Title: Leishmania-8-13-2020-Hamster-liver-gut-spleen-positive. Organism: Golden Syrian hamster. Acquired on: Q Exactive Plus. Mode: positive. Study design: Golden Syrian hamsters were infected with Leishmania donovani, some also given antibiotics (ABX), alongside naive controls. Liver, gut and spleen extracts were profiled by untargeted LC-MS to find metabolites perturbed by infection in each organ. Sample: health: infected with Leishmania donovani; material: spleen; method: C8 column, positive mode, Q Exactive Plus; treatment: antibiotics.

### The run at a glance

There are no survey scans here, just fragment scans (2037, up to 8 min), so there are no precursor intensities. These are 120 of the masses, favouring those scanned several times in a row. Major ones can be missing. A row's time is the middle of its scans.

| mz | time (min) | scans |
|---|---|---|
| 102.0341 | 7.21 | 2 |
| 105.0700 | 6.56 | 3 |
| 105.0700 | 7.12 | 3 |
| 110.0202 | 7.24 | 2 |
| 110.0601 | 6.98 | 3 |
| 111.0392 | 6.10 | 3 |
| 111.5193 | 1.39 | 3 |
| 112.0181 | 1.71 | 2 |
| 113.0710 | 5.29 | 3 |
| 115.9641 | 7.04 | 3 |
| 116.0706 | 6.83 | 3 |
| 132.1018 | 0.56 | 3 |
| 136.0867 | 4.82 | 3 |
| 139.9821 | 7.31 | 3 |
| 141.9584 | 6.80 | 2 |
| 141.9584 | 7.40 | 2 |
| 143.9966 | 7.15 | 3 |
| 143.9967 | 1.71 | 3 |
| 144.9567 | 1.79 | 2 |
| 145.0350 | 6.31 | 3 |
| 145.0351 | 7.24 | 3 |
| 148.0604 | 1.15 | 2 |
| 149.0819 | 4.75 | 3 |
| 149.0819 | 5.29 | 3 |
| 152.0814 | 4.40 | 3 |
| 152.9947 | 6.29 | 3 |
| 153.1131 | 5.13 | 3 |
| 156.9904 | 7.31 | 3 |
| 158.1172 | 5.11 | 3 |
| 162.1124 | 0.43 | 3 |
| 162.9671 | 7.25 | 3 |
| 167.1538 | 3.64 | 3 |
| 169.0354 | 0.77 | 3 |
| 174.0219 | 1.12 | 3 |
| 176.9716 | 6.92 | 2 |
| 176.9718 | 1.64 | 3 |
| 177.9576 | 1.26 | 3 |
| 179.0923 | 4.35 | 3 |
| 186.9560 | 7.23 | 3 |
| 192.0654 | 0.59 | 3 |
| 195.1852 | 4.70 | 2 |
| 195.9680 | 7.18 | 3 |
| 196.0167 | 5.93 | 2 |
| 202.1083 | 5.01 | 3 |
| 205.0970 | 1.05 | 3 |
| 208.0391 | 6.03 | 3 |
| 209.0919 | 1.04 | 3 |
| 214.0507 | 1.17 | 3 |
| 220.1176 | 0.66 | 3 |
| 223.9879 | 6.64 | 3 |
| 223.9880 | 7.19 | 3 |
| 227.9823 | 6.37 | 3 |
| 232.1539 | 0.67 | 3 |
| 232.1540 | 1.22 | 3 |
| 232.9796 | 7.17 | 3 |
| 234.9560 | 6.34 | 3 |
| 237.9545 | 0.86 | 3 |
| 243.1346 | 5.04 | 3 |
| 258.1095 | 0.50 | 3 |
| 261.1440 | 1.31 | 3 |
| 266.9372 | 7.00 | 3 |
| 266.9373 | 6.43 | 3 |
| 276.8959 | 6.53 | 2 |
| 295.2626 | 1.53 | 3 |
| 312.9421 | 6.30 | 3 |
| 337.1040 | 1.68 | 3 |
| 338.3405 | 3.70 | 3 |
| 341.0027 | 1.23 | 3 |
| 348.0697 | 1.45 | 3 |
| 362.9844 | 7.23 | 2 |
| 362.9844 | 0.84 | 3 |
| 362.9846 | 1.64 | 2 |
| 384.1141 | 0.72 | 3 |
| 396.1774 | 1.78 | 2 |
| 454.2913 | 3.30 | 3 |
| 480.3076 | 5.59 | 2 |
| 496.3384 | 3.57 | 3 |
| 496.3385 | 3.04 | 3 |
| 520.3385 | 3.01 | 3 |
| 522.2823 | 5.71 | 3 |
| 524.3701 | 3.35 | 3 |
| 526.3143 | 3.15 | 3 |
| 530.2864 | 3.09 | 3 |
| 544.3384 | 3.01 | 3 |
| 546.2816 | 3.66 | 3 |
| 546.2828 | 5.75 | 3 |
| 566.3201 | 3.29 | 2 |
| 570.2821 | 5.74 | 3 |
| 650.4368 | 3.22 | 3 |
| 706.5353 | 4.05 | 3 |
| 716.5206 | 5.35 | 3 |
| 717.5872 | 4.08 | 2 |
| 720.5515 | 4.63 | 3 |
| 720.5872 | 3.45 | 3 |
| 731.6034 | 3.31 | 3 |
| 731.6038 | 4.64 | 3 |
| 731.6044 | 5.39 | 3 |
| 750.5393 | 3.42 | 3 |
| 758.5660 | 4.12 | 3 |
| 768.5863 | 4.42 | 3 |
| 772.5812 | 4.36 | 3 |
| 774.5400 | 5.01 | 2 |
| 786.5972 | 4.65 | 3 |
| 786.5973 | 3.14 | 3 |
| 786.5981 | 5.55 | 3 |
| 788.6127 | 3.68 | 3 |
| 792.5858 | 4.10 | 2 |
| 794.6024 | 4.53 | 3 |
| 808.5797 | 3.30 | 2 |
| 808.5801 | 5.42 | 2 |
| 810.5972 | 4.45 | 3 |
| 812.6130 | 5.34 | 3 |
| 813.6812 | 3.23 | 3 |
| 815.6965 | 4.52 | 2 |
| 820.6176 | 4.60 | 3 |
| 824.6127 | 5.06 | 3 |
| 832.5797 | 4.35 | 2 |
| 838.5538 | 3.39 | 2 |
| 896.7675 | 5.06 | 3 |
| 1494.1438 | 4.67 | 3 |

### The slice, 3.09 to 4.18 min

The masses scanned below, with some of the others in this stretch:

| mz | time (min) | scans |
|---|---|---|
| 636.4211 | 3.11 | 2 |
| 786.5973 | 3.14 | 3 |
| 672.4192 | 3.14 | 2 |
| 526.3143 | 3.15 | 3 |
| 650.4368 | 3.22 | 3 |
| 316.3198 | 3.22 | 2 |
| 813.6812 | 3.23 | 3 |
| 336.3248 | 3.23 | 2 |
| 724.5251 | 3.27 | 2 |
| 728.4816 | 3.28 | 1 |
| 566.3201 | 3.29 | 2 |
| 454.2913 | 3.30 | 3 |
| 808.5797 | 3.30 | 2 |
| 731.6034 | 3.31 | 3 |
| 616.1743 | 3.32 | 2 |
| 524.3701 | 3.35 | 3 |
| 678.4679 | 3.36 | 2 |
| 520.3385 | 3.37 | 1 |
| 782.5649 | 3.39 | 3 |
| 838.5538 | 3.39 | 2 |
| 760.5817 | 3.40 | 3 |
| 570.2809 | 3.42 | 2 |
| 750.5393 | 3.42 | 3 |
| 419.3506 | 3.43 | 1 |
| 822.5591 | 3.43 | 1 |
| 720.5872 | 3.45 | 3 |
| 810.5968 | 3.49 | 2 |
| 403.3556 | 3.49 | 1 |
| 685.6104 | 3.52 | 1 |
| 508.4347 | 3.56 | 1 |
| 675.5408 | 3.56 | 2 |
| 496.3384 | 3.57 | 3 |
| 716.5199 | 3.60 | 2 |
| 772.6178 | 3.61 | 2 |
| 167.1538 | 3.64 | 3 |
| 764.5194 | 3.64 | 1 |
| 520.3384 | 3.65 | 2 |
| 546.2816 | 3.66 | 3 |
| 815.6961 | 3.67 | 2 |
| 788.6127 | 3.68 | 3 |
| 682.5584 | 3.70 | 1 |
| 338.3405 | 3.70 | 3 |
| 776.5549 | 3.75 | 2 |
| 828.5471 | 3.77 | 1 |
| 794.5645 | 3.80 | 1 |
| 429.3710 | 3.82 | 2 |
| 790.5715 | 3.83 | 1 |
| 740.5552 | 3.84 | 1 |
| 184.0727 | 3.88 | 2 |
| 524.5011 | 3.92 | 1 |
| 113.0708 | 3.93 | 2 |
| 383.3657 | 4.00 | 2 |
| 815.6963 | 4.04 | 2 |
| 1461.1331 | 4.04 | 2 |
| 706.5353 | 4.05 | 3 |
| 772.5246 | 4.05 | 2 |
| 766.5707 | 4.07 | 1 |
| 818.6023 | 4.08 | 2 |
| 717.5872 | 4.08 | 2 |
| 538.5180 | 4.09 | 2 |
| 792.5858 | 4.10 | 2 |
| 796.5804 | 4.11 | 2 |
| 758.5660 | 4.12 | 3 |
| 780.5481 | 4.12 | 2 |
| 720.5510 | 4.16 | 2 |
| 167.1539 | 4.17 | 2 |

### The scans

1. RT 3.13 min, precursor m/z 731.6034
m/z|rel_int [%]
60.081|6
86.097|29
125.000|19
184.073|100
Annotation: Level 3: SM 36:1;O2 | C41H83N2O6P | [M+H]+. Sum composition; the individual chains are not resolved.
Annotated peaks:
- 60.081 C3H10N+
- 86.097 C5H12N+
- 125.000 C2H6O4P+
- 184.073 C5H15NO4P+

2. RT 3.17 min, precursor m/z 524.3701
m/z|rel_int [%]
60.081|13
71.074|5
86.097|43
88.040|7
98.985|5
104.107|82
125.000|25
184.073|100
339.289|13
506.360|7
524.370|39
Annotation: lysophosphatidylcholine; LPC 18:0; C26H54NO7P; [M+H]+.
Annotated peaks:
- 60.081 C3H10N+
- 86.097 C5H12N+
- 88.040 C3H6NO2+
- 98.985 H4O4P+
- 104.107 C5H14NO+
- 125.000 C2H6O4P+
- 184.073 C5H15NO4P+
- 339.289 C21H39O3+
- 506.360 C26H53NO6P+ (loss of H2O)
- 524.370 C26H55NO7P+ precursor

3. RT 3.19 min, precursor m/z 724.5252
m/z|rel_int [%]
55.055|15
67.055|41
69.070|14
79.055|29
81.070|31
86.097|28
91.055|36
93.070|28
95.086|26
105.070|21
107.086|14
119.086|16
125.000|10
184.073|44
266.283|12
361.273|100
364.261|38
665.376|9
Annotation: Composition C41H75NO7P+; not identified further. Likely class: Glycerophospholipids.
Annotated peaks:
- 55.055 C4H7+
- 67.055 C5H7+
- 69.070 C5H9+
- 79.055 C6H7+
- 81.070 C6H9+
- 86.097 C5H12N+
- 91.055 C7H7+
- 93.070 C7H9+
- 95.086 C7H11+
- 105.070 C8H9+
- 107.086 C8H11+
- 119.086 C9H11+
- 125.000 C2H6O4P+
- 184.073 C5H15NO4P+
- 361.273 C23H37O3+
- 364.261 C18H39NO4P+

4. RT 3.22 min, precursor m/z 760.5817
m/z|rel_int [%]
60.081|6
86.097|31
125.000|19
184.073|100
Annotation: Lipid: PC 34:1 (C42H82NO8P, [M+H]+).
Annotated peaks:
- 60.081 C3H10N+
- 86.097 C5H12N+
- 125.000 C2H6O4P+
- 184.073 C5H15NO4P+

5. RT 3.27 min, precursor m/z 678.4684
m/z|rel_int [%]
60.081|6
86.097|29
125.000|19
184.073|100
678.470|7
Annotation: Composition C35H69NO9P+; not identified further. Likely class: Glycerophospholipids.
Annotated peaks:
- 60.081 C3H10N+
- 86.097 C5H12N+
- 125.000 C2H6O4P+
- 184.073 C5H15NO4P+
- 678.470 C35H69NO9P+ precursor

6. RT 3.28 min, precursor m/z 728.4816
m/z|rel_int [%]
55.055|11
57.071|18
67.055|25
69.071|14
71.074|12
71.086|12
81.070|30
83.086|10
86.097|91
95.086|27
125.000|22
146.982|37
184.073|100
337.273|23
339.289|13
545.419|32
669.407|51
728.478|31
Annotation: Fragments with one fitting formula: 95.086 C7H11+, 86.097 C5H12N+, 83.086 C6H11+, 81.070 C6H9+, 71.086 C5H11+, 69.071 C5H9+, 67.055 C5H7+, 57.071 C4H9+, 55.055 C4H7+.

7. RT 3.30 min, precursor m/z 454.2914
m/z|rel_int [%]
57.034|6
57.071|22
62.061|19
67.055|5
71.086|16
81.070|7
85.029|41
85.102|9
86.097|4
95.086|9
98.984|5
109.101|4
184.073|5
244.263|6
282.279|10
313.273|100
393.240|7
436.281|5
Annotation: Composition C21H45NO7P+; not identified further. Likely class: Glycerophospholipids.
Annotated peaks:
- 57.034 C3H5O+
- 57.071 C4H9+
- 62.061 C2H8NO+
- 67.055 C5H7+
- 71.086 C5H11+
- 81.070 C6H9+
- 85.029 C4H5O2+
- 85.102 C6H13+
- 86.097 C5H12N+
- 95.086 C7H11+
- 98.984 H4O4P+
- 109.101 C8H13+
- 184.073 C5H15NO4P+
- 282.279 C18H36NO+ (loss of C3H9O6P)
- 313.273 C19H37O3+ (loss of C2H8NO4P)
- 393.240 C19H38O6P+ (loss of C2H7NO)

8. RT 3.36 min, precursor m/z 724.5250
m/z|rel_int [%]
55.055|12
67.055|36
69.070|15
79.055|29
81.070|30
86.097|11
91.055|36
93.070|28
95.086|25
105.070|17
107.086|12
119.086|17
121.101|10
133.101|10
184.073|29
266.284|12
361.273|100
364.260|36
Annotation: Composition C41H75NO7P+; not identified further. Likely class: Glycerophospholipids.
Annotated peaks:
- 55.055 C4H7+
- 67.055 C5H7+
- 69.070 C5H9+
- 79.055 C6H7+
- 81.070 C6H9+
- 86.097 C5H12N+
- 91.055 C7H7+
- 93.070 C7H9+
- 95.086 C7H11+
- 105.070 C8H9+
- 107.086 C8H11+
- 119.086 C9H11+
- 121.101 C9H13+
- 133.101 C10H13+
- 184.073 C5H15NO4P+
- 266.284 C18H36N+
- 361.273 C23H37O3+
- 364.260 C18H39NO4P+

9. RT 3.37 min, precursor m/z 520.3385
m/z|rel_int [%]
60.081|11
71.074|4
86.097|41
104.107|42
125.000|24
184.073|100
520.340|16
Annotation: lysophosphatidylcholine; LPC 18:2; C26H50NO7P; [M+H]+. The chain is known only by its carbons and double bonds.
Annotated peaks:
- 60.081 C3H10N+
- 86.097 C5H12N+
- 104.107 C5H14NO+
- 125.000 C2H6O4P+
- 184.073 C5H15NO4P+
- 520.340 C26H51NO7P+ precursor

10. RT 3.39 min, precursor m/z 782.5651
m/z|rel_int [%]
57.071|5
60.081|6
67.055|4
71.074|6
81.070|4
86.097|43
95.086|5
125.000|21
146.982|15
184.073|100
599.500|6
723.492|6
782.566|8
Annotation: Composition C42H82NNaO8P+; not identified further. Likely class: Glycerophospholipids.
Annotated peaks:
- 57.071 C4H9+
- 60.081 C3H10N+
- 67.055 C5H7+
- 81.070 C6H9+
- 86.097 C5H12N+
- 95.086 C7H11+
- 146.982 C2H5NaO4P+
- 599.500 C37H68NaO4+ (loss of C5H14NO4P)
- 723.492 C39H73NaO8P+ (loss of C3H9N)
- 782.566 C42H82NNaO8P+ precursor

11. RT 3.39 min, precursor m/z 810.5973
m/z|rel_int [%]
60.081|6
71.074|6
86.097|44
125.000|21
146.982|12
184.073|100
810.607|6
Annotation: Ion C46H85NO8P+, likely [M+H]+ of C46H84NO8P; structure open. Likely class: Glycerophospholipids.
Annotated peaks:
- 60.081 C3H10N+
- 86.097 C5H12N+
- 125.000 C2H6O4P+
- 184.073 C5H15NO4P+
- 810.607 C46H85NO8P+ precursor

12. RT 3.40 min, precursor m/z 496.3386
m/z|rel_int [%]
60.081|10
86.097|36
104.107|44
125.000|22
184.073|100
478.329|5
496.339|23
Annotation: Level 3: LPC 16:0 | C24H50NO7P | [M+H]+.
Annotated peaks:
- 60.081 C3H10N+
- 86.097 C5H12N+
- 104.107 C5H14NO+
- 125.000 C2H6O4P+
- 184.073 C5H15NO4P+
- 478.329 C24H49NO6P+ (loss of H2O)
- 496.339 C24H51NO7P+ precursor

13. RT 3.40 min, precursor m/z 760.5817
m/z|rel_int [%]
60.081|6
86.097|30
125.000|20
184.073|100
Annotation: Lipid: PC 34:1 (C42H82NO8P, [M+H]+).
Annotated peaks:
- 60.081 C3H10N+
- 86.097 C5H12N+
- 125.000 C2H6O4P+
- 184.073 C5H15NO4P+

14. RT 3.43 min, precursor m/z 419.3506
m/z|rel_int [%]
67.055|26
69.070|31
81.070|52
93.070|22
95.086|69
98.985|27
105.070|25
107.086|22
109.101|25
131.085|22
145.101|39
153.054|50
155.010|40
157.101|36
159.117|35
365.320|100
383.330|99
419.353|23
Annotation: Losses from the precursor: 3 H2O to 365.320. Fragments with one fitting formula: 159.117 C12H15+, 157.101 C12H13+, 145.101 C11H13+, 131.085 C10H11+, 109.101 C8H13+, 107.086 C8H11+, 105.070 C8H9+, 95.086 C7H11+, 93.070 C7H9+, 81.070 C6H9+, 69.070 C5H9+, 67.055 C5H7+.

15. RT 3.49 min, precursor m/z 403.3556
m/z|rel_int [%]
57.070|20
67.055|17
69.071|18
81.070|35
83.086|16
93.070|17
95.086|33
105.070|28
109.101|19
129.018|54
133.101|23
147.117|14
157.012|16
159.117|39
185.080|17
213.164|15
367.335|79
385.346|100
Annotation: Ion C27H47O2+, likely [M+H]+ of C27H46O2; structure open. Likely class: Steroids and steroid derivatives.
Annotated peaks:
- 57.070 C4H9+
- 67.055 C5H7+
- 69.071 C5H9+
- 81.070 C6H9+
- 83.086 C6H11+
- 93.070 C7H9+
- 95.086 C7H11+
- 105.070 C8H9+
- 109.101 C8H13+
- 133.101 C10H13+
- 147.117 C11H15+
- 159.117 C12H15+
- 213.164 C16H21+
- 367.335 C27H43+ (loss of 2 H2O)
- 385.346 C27H45O+ (loss of H2O)
Candidates for C27H46O2 [M+H]+, with the chance of each:
- 24% CC(C)CCCC(C)C1CCC2C3CC4OC45CC(O)CCC5(C)C3CCC12C
- 12% 4beta-hydroxy-cholesterol (LMST01010014), CC(C)CCCC(C)C1CCC2C3CC=C4C(O)C(O)CCC4(C)C3CCC12C
- 7% 5Alpha-Cholestan-3Beta-Ol-6-One, CC(C)CCCC(C)C1CCC2C3CC(=O)C4CC(O)CCC4(C)C3CCC12C
- 5% CC(C)CCCC(C)C1CC(O)C2C3=C(CCC12C)C1(C)CCC(O)CC1CC3
- 3% CC(C)CCCC(C)C1CCC2C3CC(=O)C4CCC(O)CC4(C)C3CCC12C
- 49% none of these

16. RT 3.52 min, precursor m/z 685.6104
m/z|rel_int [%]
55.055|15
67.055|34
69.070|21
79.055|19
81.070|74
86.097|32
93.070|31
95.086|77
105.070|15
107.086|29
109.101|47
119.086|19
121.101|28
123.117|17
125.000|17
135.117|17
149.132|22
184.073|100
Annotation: Fragments with one fitting formula: 149.132 C11H17+, 135.117 C10H15+, 123.117 C9H15+, 121.101 C9H13+, 119.086 C9H11+, 109.101 C8H13+, 107.086 C8H11+, 105.070 C8H9+, 95.086 C7H11+, 93.070 C7H9+, 86.097 C5H12N+, 81.070 C6H9+, 79.055 C6H7+, 69.070 C5H9+, 67.055 C5H7+, 55.055 C4H7+.

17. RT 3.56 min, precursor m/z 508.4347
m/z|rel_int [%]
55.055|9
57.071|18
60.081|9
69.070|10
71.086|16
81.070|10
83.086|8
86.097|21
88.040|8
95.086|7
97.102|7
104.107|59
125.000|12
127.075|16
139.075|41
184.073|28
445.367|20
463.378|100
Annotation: Best ion formula, uncertain: C31H58NO4+. The call may need more than this one scan.
Annotated peaks:
- 55.055 C4H7+
- 57.071 C4H9+
- 69.070 C5H9+
- 71.086 C5H11+
- 81.070 C6H9+
- 83.086 C6H11+
- 95.086 C7H11+
- 97.102 C7H13+
- 127.075 C7H11O2+
- 139.075 C8H11O2+
- 445.367 C29H49O3+
- 463.378 C29H51O4+ (loss of C2H7N)

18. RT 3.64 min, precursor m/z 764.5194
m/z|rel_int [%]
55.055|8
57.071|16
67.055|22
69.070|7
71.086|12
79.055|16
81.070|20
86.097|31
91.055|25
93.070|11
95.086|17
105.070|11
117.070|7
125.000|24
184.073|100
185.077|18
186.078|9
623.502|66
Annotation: Best ion formula, uncertain: C43H75NO8P+. Likely class: Glycerophospholipids.
Annotated peaks:
- 55.055 C4H7+
- 57.071 C4H9+
- 67.055 C5H7+
- 69.070 C5H9+
- 71.086 C5H11+
- 79.055 C6H7+
- 81.070 C6H9+
- 86.097 C5H12N+
- 91.055 C7H7+
- 93.070 C7H9+
- 95.086 C7H11+
- 105.070 C8H9+
- 117.070 C9H9+
- 125.000 C2H6O4P+
- 184.073 C5H15NO4P+

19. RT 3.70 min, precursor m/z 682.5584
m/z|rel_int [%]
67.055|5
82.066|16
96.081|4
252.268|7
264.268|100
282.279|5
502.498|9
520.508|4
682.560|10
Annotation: Probably HexCer 34:1;O2, C40H77NO8, as [M+H-H2O]+.
Annotated peaks:
- 67.055 C5H7+
- 82.066 C5H8N+
- 96.081 C6H10N+
- 252.268 C17H34N+
- 264.268 C18H34N+
- 282.279 C18H36NO+
- 502.498 C34H64NO+ (loss of C6H12O6)
- 520.508 C34H66NO2+ (loss of C6H10O5)
- 682.560 C40H76NO7+ precursor

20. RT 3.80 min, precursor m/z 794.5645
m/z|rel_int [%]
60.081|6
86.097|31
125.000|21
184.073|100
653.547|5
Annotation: Best ion formula, uncertain: C45H81NO8P+.
Annotated peaks:
- 60.081 C3H10N+
- 86.097 C5H12N+
- 125.000 C2H6O4P+
- 184.073 C5H15NO4P+

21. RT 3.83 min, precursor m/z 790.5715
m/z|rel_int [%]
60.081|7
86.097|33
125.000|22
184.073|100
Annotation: [M+H]+ of PC O-38:7, C46H80NO7P (rule-based lipid annotation).
Annotated peaks:
- 60.081 C3H10N+
- 86.097 C5H12N+
- 125.000 C2H6O4P+
- 184.073 C5H15NO4P+

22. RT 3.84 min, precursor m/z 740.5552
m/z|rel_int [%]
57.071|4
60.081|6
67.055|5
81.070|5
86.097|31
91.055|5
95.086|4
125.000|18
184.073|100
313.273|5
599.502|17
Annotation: Lipid: PC O-34:4 (C42H78NO7P, [M+H]+). Only the total of carbons and double bonds is known.
Annotated peaks:
- 57.071 C4H9+
- 60.081 C3H10N+
- 67.055 C5H7+
- 81.070 C6H9+
- 86.097 C5H12N+
- 91.055 C7H7+
- 95.086 C7H11+
- 125.000 C2H6O4P+
- 184.073 C5H15NO4P+
- 313.273 C19H37O3+
- 599.502 C39H67O4+

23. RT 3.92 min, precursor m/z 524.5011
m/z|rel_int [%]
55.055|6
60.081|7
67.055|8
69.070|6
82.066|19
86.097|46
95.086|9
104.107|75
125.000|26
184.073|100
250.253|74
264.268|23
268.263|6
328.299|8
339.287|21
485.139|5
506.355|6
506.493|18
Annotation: Losses from the precursor: H2O to 506.493. Fragments with one fitting formula: 104.107 C5H14NO+, 95.086 C7H11+, 86.097 C5H12N+, 82.066 C5H8N+, 69.070 C5H9+, 67.055 C5H7+, 60.081 C3H10N+, 55.055 C4H7+.

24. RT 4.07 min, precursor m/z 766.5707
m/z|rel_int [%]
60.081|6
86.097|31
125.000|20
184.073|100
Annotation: [M+H]+ of PC O-36:5, C44H80NO7P (rule-based lipid annotation).
Annotated peaks:
- 60.081 C3H10N+
- 86.097 C5H12N+
- 125.000 C2H6O4P+
- 184.073 C5H15NO4P+

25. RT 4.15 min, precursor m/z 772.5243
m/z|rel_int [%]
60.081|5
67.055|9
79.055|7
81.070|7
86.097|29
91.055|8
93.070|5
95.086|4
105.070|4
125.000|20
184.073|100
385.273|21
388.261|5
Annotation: Best ion formula, uncertain: C45H75NO7P+. This ion alone may not settle the call.
Annotated peaks:
- 60.081 C3H10N+
- 67.055 C5H7+
- 79.055 C6H7+
- 81.070 C6H9+
- 86.097 C5H12N+
- 91.055 C7H7+
- 93.070 C7H9+
- 95.086 C7H11+
- 105.070 C8H9+
- 125.000 C2H6O4P+
- 184.073 C5H15NO4P+
- 388.261 C20H39NO4P+

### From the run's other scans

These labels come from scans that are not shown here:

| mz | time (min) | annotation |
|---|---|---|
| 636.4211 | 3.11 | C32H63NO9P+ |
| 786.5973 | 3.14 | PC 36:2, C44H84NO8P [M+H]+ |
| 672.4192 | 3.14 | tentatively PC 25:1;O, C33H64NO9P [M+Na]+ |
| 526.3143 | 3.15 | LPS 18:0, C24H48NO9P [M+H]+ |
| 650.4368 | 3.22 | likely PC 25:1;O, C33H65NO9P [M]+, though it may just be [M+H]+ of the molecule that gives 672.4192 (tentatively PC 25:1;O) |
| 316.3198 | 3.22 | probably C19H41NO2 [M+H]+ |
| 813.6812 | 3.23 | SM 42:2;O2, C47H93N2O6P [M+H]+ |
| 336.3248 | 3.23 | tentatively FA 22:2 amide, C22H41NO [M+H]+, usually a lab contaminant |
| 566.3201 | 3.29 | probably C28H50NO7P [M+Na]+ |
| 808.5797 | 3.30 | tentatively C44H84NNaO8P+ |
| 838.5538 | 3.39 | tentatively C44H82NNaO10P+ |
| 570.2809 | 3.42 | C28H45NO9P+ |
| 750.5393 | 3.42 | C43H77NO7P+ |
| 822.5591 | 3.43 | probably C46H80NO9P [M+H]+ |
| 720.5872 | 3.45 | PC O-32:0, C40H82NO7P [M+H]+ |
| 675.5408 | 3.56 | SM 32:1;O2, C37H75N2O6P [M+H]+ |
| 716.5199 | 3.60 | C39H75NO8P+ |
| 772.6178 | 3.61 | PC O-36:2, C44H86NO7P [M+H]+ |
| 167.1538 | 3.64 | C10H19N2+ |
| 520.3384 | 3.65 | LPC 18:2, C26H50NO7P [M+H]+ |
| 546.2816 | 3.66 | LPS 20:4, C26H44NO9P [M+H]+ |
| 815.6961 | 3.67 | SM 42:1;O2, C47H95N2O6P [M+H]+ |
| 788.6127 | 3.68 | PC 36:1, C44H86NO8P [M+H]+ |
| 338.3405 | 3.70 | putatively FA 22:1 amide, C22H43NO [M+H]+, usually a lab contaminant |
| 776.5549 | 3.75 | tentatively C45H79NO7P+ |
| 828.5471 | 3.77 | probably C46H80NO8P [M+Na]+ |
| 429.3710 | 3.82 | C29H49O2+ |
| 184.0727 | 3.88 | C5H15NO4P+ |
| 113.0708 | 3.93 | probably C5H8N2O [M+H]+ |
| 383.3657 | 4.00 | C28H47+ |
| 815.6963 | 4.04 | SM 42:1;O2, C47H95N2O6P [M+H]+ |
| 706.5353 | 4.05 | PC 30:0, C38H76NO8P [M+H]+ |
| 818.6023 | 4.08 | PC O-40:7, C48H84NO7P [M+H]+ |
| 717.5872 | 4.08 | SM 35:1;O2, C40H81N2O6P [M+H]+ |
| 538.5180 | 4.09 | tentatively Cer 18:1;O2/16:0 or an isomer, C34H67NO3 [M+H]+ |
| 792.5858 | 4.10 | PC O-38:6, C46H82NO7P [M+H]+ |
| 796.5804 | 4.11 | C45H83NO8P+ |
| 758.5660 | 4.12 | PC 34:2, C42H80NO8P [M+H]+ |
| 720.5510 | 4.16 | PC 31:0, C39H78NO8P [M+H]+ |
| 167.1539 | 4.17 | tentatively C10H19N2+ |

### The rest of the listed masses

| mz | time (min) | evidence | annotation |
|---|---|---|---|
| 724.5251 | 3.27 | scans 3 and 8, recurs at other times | C41H75NO7P+ (perhaps background, or a peak's tail) |
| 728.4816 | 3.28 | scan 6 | unassigned |
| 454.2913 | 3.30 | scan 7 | C21H45NO7P+ |
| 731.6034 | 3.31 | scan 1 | SM 36:1;O2, C41H83N2O6P [M+H]+ |
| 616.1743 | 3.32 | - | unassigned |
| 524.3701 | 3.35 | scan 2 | LPC 18:0, C26H54NO7P [M+H]+ |
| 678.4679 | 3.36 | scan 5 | C35H69NO9P+ |
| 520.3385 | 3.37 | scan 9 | LPC 18:2, C26H50NO7P [M+H]+ |
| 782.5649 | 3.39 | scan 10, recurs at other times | C42H82NNaO8P+ (perhaps background, or a peak's tail) |
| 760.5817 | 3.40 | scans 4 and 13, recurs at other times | PC 34:1, C42H82NO8P [M+H]+ (perhaps background, or a peak's tail) |
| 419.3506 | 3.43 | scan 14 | unassigned |
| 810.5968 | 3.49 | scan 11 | probably C46H84NO8P [M+H]+ |
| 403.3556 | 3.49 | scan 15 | probably C27H46O2 [M+H]+ |
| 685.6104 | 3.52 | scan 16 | unassigned |
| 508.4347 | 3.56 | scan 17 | tentatively C31H58NO4+ |
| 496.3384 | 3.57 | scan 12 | LPC 16:0, C24H50NO7P [M+H]+ |
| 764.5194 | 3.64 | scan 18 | tentatively C43H75NO8P+ |
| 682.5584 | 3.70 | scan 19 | likely HexCer 34:1;O2, C40H77NO8 [M+H-H2O]+ |
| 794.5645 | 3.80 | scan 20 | tentatively C45H81NO8P+ |
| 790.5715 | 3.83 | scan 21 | PC O-38:7, C46H80NO7P [M+H]+ |
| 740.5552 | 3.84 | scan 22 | PC O-34:4, C42H78NO7P [M+H]+ |
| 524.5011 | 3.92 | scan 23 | unassigned |
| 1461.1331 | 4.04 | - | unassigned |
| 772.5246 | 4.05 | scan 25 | tentatively C45H75NO7P+ |
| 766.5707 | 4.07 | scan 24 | PC O-36:5, C44H80NO7P [M+H]+ |
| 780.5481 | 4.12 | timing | probably [M+Na]+ of the molecule that gives 758.5660 (PC 34:2) |

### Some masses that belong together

- At 4.12 min, 2 masses probably come from one molecule, PC 34:2 (C42H80NO8P): 758.5660 [M+H]+ and 780.5481 [M+Na]+.